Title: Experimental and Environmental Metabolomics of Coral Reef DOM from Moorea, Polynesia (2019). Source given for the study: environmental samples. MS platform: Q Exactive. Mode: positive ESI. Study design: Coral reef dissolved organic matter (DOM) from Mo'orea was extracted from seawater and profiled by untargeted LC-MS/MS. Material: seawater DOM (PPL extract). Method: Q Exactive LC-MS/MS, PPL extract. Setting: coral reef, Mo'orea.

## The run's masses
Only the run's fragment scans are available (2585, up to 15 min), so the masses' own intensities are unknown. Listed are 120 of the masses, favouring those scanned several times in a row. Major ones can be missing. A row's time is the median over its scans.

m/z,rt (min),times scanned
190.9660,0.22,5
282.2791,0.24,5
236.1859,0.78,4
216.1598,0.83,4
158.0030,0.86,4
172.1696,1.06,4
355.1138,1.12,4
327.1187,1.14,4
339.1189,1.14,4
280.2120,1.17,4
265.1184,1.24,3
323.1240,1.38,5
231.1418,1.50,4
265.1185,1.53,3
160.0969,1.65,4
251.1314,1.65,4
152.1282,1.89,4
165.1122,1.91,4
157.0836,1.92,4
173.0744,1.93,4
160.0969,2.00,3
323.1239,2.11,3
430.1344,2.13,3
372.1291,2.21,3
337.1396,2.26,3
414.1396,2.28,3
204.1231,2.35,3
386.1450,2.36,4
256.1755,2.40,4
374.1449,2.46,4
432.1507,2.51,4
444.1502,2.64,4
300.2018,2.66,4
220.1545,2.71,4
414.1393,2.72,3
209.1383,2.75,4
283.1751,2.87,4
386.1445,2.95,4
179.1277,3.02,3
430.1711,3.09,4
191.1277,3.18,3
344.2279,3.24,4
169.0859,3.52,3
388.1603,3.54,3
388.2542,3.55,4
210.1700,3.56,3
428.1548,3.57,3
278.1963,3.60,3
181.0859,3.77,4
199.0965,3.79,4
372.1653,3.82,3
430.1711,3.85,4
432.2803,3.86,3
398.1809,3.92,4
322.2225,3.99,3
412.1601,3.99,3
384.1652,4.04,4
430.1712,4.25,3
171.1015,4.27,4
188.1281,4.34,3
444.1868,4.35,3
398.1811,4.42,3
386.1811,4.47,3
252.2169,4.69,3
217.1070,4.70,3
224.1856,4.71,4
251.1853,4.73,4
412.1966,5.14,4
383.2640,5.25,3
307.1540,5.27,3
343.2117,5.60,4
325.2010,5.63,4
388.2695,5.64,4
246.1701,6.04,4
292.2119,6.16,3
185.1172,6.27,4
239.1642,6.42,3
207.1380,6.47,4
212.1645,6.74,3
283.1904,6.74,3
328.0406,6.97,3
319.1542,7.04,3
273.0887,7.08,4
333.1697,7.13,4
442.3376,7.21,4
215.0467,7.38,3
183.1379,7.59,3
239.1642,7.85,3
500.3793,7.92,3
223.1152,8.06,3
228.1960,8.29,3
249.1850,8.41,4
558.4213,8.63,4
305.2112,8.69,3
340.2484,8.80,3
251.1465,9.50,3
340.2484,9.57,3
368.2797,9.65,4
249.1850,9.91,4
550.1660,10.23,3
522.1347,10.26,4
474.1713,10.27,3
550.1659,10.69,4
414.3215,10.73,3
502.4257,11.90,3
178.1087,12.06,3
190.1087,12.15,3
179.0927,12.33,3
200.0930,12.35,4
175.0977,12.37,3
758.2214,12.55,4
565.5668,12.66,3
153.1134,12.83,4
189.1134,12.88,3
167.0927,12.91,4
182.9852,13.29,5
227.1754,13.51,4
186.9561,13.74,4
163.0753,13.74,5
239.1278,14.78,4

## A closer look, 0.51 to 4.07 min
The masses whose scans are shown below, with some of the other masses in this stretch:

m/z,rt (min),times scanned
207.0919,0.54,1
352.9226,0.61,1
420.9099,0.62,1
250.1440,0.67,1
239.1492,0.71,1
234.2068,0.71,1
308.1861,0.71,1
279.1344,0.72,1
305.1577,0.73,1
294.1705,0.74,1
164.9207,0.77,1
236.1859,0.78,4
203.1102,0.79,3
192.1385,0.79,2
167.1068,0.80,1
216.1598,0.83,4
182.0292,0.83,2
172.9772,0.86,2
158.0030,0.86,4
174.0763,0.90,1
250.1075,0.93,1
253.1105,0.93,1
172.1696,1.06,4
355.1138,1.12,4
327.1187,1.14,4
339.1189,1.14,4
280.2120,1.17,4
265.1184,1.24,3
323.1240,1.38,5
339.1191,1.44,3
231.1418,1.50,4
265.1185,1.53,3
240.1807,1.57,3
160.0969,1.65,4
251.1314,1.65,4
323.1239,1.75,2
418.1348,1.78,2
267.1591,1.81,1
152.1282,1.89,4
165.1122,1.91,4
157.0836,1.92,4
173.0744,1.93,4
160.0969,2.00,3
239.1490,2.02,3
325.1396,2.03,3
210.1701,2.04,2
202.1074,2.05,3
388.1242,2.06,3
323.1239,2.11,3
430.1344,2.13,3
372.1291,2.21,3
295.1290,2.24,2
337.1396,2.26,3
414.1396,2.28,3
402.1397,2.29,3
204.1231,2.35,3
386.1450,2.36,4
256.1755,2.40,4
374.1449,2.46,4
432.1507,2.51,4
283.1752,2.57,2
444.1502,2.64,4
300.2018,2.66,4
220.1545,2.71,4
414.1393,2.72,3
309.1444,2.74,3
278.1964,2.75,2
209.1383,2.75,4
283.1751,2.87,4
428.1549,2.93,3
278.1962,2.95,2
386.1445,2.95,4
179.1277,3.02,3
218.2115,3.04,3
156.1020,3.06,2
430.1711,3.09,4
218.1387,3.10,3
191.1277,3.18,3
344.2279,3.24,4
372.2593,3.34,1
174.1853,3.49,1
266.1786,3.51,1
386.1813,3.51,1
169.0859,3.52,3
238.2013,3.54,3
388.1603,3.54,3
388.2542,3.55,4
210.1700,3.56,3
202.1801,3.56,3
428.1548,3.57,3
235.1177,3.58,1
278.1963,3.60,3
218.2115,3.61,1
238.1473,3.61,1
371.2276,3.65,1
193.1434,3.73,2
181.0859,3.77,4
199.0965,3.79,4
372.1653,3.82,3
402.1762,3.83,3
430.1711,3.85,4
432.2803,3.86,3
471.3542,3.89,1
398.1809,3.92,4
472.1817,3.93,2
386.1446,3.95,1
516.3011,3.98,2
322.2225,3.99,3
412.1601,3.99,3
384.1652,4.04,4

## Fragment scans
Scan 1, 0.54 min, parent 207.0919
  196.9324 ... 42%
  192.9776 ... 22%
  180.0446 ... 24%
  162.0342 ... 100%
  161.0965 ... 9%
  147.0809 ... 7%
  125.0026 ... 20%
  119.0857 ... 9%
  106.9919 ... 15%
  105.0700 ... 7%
Mass differences fit C2H7N to 162.0342. Low-mass fragments fit 119.0857 C9H11+, 105.0700 C8H9+. Formula: undetermined. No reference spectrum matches.

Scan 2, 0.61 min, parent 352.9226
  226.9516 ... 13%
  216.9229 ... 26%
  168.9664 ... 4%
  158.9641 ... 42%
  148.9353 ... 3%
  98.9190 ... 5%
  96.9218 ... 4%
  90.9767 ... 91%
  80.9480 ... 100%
Likely inorganic or metal-containing ion. Confidence 0.80.

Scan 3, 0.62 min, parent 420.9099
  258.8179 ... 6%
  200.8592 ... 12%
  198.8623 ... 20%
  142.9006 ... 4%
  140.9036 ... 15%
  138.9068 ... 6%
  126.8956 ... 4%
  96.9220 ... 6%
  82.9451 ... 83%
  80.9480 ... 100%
Likely inorganic or metal-containing ion. Confidence 0.65.

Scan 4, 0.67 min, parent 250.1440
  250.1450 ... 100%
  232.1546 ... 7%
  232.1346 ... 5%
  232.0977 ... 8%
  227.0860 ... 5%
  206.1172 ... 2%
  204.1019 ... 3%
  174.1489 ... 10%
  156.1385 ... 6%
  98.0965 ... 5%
Ion formula probably C14H20NO3+.

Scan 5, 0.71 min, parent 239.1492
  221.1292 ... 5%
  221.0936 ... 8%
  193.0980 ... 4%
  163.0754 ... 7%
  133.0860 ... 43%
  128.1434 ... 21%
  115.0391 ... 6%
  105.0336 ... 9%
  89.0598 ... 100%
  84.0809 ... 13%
Low-mass fragments fit 133.0860 C6H13O3+, 128.1434 C8H18N+, 89.0598 C4H9O2+, 84.0809 C5H10N+. Commonly read as 133.0860 (polyethylene glycol unit), 89.0598 (polyethylene glycol unit), though other structures fit. Formula: undetermined. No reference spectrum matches.

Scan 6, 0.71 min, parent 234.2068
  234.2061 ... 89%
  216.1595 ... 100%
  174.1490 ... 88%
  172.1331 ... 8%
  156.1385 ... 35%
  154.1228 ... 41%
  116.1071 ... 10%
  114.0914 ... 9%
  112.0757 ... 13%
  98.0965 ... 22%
Ion formula C12H28NO3+; adduct and structure open. This scan alone may not settle the call. Confidence 0.96.
Fragment ions:
- 234.2061 C12H28NO3+ (precursor)
- 174.1490 C9H20NO2+
- 172.1331 C9H18NO2+
- 156.1385 C9H18NO+
- 154.1228 C9H16NO+
- 116.1071 C6H14NO+
- 114.0914 C6H12NO+
- 112.0757 C6H10NO+
- 98.0965 C6H12N+

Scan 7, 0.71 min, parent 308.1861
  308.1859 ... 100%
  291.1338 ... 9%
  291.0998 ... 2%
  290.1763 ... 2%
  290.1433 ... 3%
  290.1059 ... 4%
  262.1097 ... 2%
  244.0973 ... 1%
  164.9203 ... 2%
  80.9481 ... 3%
Ion formula C17H26NO4+; adduct and structure open. This scan alone may not settle the call.

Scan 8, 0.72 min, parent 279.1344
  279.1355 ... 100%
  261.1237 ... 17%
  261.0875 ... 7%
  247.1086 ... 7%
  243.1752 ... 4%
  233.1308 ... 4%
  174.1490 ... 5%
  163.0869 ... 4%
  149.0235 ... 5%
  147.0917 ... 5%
C14H19N2O4+; most likely C14H18N2O4 as [M+H]+. No structure assigned. Confidence 0.82.
Fragment ions:
- 279.1355 C14H19N2O4+ (precursor)
- 261.1237 C14H17N2O3+
- 247.1086 C13H15N2O3+
- 163.0869 C9H11N2O+
- 149.0235 C8H5O3+
- 147.0917 C9H11N2+

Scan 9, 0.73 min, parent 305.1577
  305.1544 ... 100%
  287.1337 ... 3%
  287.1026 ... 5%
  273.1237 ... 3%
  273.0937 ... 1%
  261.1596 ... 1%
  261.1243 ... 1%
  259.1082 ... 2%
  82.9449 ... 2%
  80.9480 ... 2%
Formula: undetermined. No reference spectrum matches.

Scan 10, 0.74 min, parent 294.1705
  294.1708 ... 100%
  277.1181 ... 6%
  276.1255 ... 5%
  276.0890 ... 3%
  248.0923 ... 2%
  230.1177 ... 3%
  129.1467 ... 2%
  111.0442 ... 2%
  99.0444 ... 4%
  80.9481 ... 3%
Ion formula C16H24NO4+; adduct and structure open. This scan alone may not settle the call. Confidence 0.95.
Fragment ions:
- 294.1708 C16H24NO4+ (precursor)
- 230.1177 C14H16NO2+
- 111.0442 C6H7O2+
- 99.0444 C5H7O2+

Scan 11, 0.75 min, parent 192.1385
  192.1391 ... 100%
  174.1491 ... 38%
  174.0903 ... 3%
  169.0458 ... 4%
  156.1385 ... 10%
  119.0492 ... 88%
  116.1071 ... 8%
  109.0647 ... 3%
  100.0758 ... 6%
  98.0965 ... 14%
[M+H]+ of C12H17NO; a weak lead is DEET, CCN(CC)C(=O)c1cccc(C)c1 or something close to it. Confidence 0.58. Likely class: Benzene and substituted derivatives.
Fragment ions:
- 192.1391 C12H18NO+ (precursor)
- 119.0492 C8H7O+
- 116.1071 C6H14NO+
- 100.0758 C5H10NO+
- 98.0965 C6H12N+
Chance of each structure for C12H17NO [M+H]+:
- DEET, CCN(CC)C(=O)c1cccc(C)c1, p=39%
- N,N-diethyl-4-methylbenzamide, CCN(CC)C(=O)c1ccc(C)cc1, p=8%
- something else, p=53%

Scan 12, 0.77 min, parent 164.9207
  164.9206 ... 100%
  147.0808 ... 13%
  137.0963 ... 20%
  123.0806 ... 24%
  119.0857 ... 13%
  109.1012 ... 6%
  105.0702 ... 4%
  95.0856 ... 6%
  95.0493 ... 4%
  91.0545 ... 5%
Formula: undetermined. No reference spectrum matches.

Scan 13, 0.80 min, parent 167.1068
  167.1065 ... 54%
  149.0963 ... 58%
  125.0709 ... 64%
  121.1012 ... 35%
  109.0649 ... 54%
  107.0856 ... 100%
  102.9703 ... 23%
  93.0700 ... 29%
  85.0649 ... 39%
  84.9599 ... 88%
C10H15O2+; most likely C10H14O2 as [M+H]+. No structure assigned. Confidence 0.78.
Fragment ions:
- 167.1065 C10H15O2+ (precursor)
- 149.0963 C10H13O+
- 109.0649 C7H9O+
- 107.0856 C8H11+
- 93.0700 C7H9+
- 85.0649 C5H9O+

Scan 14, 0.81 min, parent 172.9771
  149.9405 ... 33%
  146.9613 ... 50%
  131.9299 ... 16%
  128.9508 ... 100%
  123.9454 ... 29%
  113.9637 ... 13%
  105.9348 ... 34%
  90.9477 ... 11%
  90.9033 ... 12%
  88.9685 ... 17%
Likely inorganic or metal-containing ion. Confidence 0.80.

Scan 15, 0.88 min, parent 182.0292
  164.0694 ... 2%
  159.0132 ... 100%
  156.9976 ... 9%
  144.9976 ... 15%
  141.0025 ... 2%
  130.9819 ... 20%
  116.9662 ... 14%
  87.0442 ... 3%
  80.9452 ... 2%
Likely inorganic or metal-containing ion. This scan alone may not settle the call. Confidence 0.78.

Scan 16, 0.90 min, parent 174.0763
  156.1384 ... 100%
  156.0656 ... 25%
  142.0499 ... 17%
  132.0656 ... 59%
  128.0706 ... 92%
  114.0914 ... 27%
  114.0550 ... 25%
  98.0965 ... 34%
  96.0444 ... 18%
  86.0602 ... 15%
C7H12NO4+; most likely C7H11NO4 as [M+H]+. No structure assigned. Confidence 0.86.
Fragment ions:
- 156.0656 C7H10NO3+
- 142.0499 C6H8NO3+
- 132.0656 C5H10NO3+
- 128.0706 C6H10NO2+
- 114.0550 C5H8NO2+
- 96.0444 C5H6NO+
- 86.0602 C4H8NO+

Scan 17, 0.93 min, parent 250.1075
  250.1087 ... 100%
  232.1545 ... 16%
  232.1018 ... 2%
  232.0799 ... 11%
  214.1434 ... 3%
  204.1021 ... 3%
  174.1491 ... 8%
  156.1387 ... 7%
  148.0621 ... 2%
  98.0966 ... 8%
Ion formula C13H16NO4+; adduct and structure open. This scan alone may not settle the call.

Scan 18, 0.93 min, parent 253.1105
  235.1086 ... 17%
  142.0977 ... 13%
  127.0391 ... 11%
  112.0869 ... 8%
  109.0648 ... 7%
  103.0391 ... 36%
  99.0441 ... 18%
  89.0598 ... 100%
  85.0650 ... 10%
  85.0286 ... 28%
Low-mass fragments fit 142.0977 C6H12N3O+, 112.0869 C5H10N3+, 109.0648 C7H9O+, 103.0391 C4H7O3+, 89.0598 C4H9O2+, 85.0650 C5H9O+. Commonly read as 89.0598 (polyethylene glycol unit), though other structures fit. Formula candidates: C10H21O5S+ 0.12. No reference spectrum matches.

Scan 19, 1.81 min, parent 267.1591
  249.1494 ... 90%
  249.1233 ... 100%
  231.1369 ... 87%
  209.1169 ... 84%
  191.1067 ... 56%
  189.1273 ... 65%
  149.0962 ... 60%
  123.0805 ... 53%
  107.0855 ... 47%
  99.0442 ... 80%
Ion formula C15H23O4+; adduct and structure open. Confidence 0.99.
Fragment ions:
- 249.1494 C15H21O3+
- 209.1169 C12H17O3+
- 191.1067 C12H15O2+
- 189.1273 C13H17O+
- 149.0962 C10H13O+
- 123.0805 C8H11O+
- 107.0855 C8H11+
- 99.0442 C5H7O2+
Chance of each structure:
- CC1=COC2OC3(C)CCC4C(C)CCC1C24OO3 as [M+H]+, p=13%
- Dihydroartemisinin, CC1CCC2C(C)C(O)OC3OC4(C)CCC1C32OO4 as [M+H-H2O]+, p=9%
- something else, p=78%

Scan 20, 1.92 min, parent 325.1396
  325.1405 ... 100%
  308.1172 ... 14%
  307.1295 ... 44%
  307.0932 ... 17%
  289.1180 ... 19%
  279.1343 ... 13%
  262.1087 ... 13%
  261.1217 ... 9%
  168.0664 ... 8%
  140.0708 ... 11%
C15H21N2O6+; most likely C15H20N2O6 as [M+H]+. No structure assigned. Confidence 0.85.
Fragment ions:
- 325.1405 C15H21N2O6+ (precursor)
- 307.1295 C15H19N2O5+
- 289.1180 C15H17N2O4+
- 279.1343 C14H19N2O4+
- 168.0664 C8H10NO3+
- 140.0708 C7H10NO2+

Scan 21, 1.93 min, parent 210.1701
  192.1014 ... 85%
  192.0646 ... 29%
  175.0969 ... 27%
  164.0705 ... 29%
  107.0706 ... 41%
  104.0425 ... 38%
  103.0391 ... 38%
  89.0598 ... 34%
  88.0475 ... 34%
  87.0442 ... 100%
Ion formula probably C9H24NO4+.

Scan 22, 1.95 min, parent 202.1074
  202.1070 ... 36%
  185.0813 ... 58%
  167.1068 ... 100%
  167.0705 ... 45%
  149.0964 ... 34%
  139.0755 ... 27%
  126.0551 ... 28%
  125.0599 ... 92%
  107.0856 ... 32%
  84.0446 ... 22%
Ion formula C9H16NO4+; adduct and structure open. Confidence 1.00.
Fragment ions:
- 202.1070 C9H16NO4+ (precursor)
- 185.0813 C9H13O4+
- 167.0705 C9H11O3+
- 139.0755 C8H11O2+
- 125.0599 C7H9O2+
- 107.0856 C8H11+

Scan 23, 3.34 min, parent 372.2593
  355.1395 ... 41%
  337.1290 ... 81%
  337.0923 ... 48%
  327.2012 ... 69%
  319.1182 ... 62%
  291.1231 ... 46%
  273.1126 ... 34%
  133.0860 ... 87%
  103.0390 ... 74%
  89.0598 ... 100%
Ion formula C16H38NO8+; adduct and structure open. This scan alone may not settle the call. Much of the strong signal is not assigned to this ion.

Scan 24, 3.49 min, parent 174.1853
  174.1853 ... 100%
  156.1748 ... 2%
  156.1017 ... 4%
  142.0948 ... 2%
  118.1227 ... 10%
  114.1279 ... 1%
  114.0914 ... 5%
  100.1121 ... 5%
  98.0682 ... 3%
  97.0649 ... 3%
C10H24NO+; most likely C10H23NO as [M+H]+. No structure assigned.

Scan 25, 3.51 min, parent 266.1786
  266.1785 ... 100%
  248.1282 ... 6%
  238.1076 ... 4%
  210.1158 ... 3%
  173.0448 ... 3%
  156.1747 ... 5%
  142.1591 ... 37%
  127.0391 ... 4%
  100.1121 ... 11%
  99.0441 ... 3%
C12H28NO3S+; most likely C12H27NO3S as [M+H]+. No structure assigned. Confidence 0.73.
Fragment ions:
- 266.1785 C12H28NO3S+ (precursor)
- 210.1158 C8H20NO3S+
- 156.1747 C10H22N+
- 142.1591 C9H20N+
- 100.1121 C6H14N+
- 99.0441 C5H7O2+

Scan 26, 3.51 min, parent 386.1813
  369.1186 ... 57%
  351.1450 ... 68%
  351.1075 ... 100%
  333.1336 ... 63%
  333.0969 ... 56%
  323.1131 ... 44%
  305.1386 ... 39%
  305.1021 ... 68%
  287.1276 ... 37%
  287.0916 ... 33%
C18H28NO8+; most likely C18H24O8 as [M+NH4]+. No structure assigned. Confidence 0.99.
Fragment ions:
- 351.1450 C18H23O7+
- 333.1336 C18H21O6+
- 323.1131 C16H19O7+
- 305.1386 C17H21O5+
- 305.1021 C16H17O6+
- 287.1276 C17H19O4+
- 287.0916 C16H15O5+

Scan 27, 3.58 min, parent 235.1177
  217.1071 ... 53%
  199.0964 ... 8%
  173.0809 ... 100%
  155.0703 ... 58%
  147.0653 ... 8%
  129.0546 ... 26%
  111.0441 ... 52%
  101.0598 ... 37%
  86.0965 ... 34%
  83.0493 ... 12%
Mass differences fit H2O to 217.1071. Low-mass fragments fit 173.0809 C8H13O4+, 147.0653 C6H11O4+, 129.0546 C6H9O3+, 101.0598 C5H9O2+, 86.0965 C5H12N+, 83.0493 C5H7O+. Commonly read as 86.0965 (leucine or isoleucine immonium), though other structures fit. Formula: undetermined. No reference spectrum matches.

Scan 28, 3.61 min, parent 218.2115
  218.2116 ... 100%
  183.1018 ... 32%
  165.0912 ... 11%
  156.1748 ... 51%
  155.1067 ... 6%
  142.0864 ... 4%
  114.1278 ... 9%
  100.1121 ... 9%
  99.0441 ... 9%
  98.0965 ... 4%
[M+H]+ of C12H27NO2; a weak lead is 2-[2-(dibutylamino)ethoxy]ethanol, CCCCN(CCCC)CCOCCO or something close to it. Confidence 0.50.
Fragment ions:
- 218.2116 C12H28NO2+ (precursor)
- 156.1748 C10H22N+
- 114.1278 C7H16N+
- 100.1121 C6H14N+
- 98.0965 C6H12N+
Chance of each structure for C12H27NO2 [M+H]+:
- 2-[2-(dibutylamino)ethoxy]ethanol, CCCCN(CCCC)CCOCCO, p=22%
- something else, p=78%

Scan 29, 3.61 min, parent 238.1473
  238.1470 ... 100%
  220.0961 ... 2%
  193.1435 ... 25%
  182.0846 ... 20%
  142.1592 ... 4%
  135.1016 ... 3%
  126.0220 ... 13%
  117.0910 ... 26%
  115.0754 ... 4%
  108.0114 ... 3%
Ion formula probably C10H24NO3S+. Confidence 0.52.
Fragment ions:
- 238.1470 C10H24NO3S+ (precursor)
- 182.0846 C6H16NO3S+
- 142.1592 C9H20N+
- 135.1016 C6H15O3+
- 126.0220 C2H8NO3S+
- 117.0910 C6H13O2+
- 115.0754 C6H11O2+
- 108.0114 C2H6NO2S+

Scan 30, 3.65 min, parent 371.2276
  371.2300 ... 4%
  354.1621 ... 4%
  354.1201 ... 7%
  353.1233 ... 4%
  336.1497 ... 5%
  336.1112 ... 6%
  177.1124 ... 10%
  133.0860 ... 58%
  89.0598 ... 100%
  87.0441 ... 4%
Tentatively Octaethylene glycol, OCCOCCOCCOCCOCCOCCOCCOCCO (C16H34O9, [M+H]+). Confidence 0.65.
Fragment ions:
- 371.2300 C16H35O9+ (precursor)
- 177.1124 C8H17O4+
- 133.0860 C6H13O3+
- 89.0598 C4H9O2+
- 87.0441 C4H7O2+
Chance of each structure for C16H34O9 [M+H]+:
- Octaethylene glycol, OCCOCCOCCOCCOCCOCCOCCOCCO, p=65%
- something else, p=35%

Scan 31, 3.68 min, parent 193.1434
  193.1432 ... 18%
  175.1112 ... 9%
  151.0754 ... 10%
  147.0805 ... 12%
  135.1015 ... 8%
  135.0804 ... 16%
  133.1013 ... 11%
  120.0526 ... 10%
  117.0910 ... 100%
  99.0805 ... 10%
C9H21O4+; most likely C9H20O4 as [M+H]+. No structure assigned. Confidence 0.88.
Fragment ions:
- 193.1432 C9H21O4+ (precursor)
- 135.1015 C6H15O3+
- 117.0910 C6H13O2+
- 99.0805 C6H11O+

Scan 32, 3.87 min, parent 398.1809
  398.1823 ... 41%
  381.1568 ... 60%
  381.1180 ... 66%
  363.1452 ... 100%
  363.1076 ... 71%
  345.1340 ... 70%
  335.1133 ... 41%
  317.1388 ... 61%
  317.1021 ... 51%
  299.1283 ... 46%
C19H28NO8+; most likely C19H24O8 as [M+NH4]+. No structure assigned. Confidence 0.99.
Fragment ions:
- 398.1823 C19H28NO8+ (precursor)
- 345.1340 C19H21O6+
- 335.1133 C17H19O7+
- 317.1388 C18H21O5+
- 317.1021 C17H17O6+
- 299.1283 C18H19O4+

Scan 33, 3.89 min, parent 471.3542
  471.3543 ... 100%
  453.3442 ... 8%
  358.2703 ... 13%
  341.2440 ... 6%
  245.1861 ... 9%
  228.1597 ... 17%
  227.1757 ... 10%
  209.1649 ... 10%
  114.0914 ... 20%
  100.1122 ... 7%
Tentatively NCCCCCC(=O)NCCCCCC(=O)NCCCCCC(=O)NCCCCCC(=O)O (C24H46N4O5, [M+H]+). Confidence 0.58.
Fragment ions:
- 471.3543 C24H47N4O5+ (precursor)
- 453.3442 C24H45N4O4+
- 358.2703 C18H36N3O4+
- 341.2440 C18H33N2O4+
- 245.1861 C12H25N2O3+
- 228.1597 C12H22NO3+
- 227.1757 C12H23N2O2+
- 209.1649 C12H21N2O+
- 114.0914 C6H12NO+
- 100.1122 C6H14N+
Chance of each structure for C24H46N4O5 [M+H]+:
- NCCCCCC(=O)NCCCCCC(=O)NCCCCCC(=O)NCCCCCC(=O)O, p=58%
- something else, p=42%

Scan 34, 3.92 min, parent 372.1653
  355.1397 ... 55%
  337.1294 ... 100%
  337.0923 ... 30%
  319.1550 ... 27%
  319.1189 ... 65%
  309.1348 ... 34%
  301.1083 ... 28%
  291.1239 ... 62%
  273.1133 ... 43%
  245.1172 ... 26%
Ion formula C17H26NO8+; adduct and structure open.

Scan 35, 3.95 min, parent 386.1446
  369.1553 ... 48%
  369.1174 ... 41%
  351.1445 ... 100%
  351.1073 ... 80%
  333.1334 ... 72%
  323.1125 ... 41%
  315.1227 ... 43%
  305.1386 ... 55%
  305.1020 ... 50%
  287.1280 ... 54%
C17H24NO9+; most likely C17H20O9 as [M+NH4]+. No structure assigned. Confidence 0.94.
Fragment ions:
- 369.1174 C17H21O9+
- 351.1073 C17H19O8+
- 323.1125 C16H19O7+
- 305.1020 C16H17O6+

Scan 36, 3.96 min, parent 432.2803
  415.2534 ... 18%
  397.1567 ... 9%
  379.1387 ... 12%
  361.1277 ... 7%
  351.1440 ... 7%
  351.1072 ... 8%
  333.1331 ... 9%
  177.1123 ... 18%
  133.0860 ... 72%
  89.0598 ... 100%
Ion formula probably C18H42NO10+. This scan alone may not settle the call. Confidence 0.82.
Fragment ions:
- 415.2534 C18H39O10+
- 177.1123 C8H17O4+
- 133.0860 C6H13O3+
- 89.0598 C4H9O2+

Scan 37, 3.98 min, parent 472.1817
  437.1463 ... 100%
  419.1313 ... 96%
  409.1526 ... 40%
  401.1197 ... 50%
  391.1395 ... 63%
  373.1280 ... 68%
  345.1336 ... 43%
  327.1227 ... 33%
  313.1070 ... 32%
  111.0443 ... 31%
C21H30NO11+; most likely C21H26O11 as [M+NH4]+. No structure assigned. Confidence 0.95.
Fragment ions:
- 391.1395 C20H23O8+
- 373.1280 C20H21O7+
- 345.1336 C19H21O6+
- 327.1227 C19H19O5+
- 313.1070 C18H17O5+
- 111.0443 C6H7O2+

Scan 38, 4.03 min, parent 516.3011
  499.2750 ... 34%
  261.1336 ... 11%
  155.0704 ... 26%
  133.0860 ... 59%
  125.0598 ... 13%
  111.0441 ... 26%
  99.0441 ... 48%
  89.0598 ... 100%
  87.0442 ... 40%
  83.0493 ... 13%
Ion formula probably C22H46NO12+. Confidence 0.69.
Fragment ions:
- 499.2750 C22H43O12+
- 261.1336 C12H21O6+
- 155.0704 C8H11O3+
- 133.0860 C6H13O3+
- 125.0598 C7H9O2+
- 111.0441 C6H7O2+
- 99.0441 C5H7O2+
- 89.0598 C4H9O2+
- 87.0442 C4H7O2+
- 83.0493 C5H7O+
Chance of each structure for C22H42O12 [M+NH4]+:
- OCCOCCOCCOCCOC1COC2C(OCCOCCOCCOCCO)COC12, p=28%
- O=C(CCCCC(=O)OCCOCCOCCOCCO)OCCOCCOCCOCCO, p=6%
- OCCOCCOCCOCCOCCOC1COC2C(OCCOCCOCCO)COC12 (in silico), p=3%
- something else, p=63%

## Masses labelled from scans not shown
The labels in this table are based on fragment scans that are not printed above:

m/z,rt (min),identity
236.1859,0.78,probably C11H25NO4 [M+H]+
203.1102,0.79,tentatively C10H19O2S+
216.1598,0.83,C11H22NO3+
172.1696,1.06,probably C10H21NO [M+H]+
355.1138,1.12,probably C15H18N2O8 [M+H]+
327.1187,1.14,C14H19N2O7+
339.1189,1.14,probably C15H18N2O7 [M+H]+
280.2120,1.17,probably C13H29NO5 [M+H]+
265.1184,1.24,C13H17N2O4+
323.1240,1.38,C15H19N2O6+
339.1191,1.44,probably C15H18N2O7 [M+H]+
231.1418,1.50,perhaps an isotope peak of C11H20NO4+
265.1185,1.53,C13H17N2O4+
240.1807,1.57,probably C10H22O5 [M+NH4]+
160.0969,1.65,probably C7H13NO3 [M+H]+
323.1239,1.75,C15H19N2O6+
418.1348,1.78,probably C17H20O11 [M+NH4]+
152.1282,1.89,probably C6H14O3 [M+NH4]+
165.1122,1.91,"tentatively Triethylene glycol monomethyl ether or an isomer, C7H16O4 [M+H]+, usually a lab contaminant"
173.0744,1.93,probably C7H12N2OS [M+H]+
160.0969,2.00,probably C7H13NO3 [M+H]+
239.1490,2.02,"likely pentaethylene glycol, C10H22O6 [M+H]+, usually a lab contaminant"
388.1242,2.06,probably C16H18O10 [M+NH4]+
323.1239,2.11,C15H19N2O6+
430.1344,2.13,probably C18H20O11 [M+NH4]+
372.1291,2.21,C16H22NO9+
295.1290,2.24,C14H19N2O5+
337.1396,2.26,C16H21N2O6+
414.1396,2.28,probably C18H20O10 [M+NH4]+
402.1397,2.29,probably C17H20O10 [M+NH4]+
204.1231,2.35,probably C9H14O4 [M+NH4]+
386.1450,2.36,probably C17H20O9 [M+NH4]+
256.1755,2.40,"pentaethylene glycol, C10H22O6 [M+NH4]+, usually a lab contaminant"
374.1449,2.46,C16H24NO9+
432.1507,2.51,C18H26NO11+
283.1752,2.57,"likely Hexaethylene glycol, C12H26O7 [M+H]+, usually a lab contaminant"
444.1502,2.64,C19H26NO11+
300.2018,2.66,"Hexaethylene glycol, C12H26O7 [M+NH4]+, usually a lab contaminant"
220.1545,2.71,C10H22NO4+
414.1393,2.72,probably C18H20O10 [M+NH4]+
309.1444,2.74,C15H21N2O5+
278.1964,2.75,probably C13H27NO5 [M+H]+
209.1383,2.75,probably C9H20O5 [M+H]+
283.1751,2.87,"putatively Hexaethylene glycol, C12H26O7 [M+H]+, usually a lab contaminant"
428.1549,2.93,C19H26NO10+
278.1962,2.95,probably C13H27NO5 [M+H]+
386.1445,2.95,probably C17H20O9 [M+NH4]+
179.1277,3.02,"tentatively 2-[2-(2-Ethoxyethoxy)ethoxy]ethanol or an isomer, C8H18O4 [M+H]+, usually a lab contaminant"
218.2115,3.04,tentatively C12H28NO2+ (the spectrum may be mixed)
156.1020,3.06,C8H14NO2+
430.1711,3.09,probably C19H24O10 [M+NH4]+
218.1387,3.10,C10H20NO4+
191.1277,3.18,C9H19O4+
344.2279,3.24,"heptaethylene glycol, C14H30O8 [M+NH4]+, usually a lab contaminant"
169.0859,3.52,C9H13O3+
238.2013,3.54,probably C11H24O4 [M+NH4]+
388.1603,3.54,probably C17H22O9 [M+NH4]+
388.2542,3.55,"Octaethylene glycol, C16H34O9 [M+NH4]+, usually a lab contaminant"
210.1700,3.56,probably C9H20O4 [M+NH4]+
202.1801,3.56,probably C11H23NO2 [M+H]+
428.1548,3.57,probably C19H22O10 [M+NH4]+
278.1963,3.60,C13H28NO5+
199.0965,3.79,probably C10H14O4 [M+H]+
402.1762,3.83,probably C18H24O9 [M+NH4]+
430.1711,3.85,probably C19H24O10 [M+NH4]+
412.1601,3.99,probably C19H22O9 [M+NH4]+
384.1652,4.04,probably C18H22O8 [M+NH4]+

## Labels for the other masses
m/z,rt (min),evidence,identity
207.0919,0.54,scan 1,unassigned
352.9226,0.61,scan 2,probably an inorganic or metal-containing ion
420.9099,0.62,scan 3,probably an inorganic or metal-containing ion
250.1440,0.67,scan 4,tentatively C14H20NO3+
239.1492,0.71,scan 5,unassigned
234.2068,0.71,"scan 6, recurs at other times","probably C12H28NO3+ (perhaps background, or a peak's tail)"
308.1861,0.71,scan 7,probably C17H26NO4+
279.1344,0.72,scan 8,probably C14H18N2O4 [M+H]+
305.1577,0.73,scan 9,unassigned
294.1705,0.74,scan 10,probably C16H24NO4+
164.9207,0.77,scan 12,unassigned
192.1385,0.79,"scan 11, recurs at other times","tentatively DEET or an isomer, C12H17NO [M+H]+ (perhaps background, or a peak's tail)"
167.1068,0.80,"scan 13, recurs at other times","probably C10H14O2 [M+H]+ (perhaps background, or a peak's tail)"
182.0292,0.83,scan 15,probably an inorganic or metal-containing ion
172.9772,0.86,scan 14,probably an inorganic or metal-containing ion
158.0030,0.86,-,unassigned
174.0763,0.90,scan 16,probably C7H11NO4 [M+H]+
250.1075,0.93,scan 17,probably C13H16NO4+
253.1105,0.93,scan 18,unassigned
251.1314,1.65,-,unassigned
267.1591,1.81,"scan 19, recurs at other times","C15H23O4+ (perhaps background, or a peak's tail)"
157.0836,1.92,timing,probably [M+Na]+ of the molecule that gives 152.1282 (C6H14O3)
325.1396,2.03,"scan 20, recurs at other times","probably C15H20N2O6 [M+H]+ (perhaps background, or a peak's tail)"
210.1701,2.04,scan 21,tentatively C9H24NO4+
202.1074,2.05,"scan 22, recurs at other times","C9H16NO4+ (perhaps background, or a peak's tail)"
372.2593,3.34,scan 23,probably C16H38NO8+ (the spectrum may be mixed)
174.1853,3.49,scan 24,probably C10H23NO [M+H]+
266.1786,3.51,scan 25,probably C12H27NO3S [M+H]+
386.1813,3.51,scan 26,probably C18H24O8 [M+NH4]+
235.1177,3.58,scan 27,unassigned
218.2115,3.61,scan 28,"tentatively 2-[2-(dibutylamino)ethoxy]ethanol or an isomer, C12H27NO2 [M+H]+"
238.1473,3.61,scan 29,tentatively C10H24NO3S+
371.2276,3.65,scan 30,"tentatively Octaethylene glycol, C16H34O9 [M+H]+, usually a lab contaminant"
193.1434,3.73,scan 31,probably C9H20O4 [M+H]+
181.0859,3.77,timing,probably [M+H-H2O]+ of the molecule that gives 199.0965 (C10H14O4)
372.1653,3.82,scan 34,probably C17H26NO8+
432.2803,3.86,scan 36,"tentatively C18H42NO10+, in a PEG-type series, so probably a contaminant"
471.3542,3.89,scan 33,"tentatively NCCCCCC(=O)NCCCCCC(=O)NCCCCCC(=O)NCCCCCC(=O)O, C24H46N4O5 [M+H]+, usually a lab contaminant"
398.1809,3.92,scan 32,probably C19H24O8 [M+NH4]+
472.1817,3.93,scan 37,probably C21H26O11 [M+NH4]+
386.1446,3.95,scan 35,probably C17H20O9 [M+NH4]+
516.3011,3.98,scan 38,"tentatively C22H46NO12+, in a PEG-type series, so probably a contaminant"
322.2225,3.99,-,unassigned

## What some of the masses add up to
- At 1.89 min, 2 masses probably come from one molecule, C6H14O3: 152.1282 [M+NH4]+ and 157.0836 [M+Na]+.
- At 3.79 min, 2 masses probably come from one molecule, C10H14O4: 199.0965 [M+H]+ and 181.0859 [M+H-H2O]+.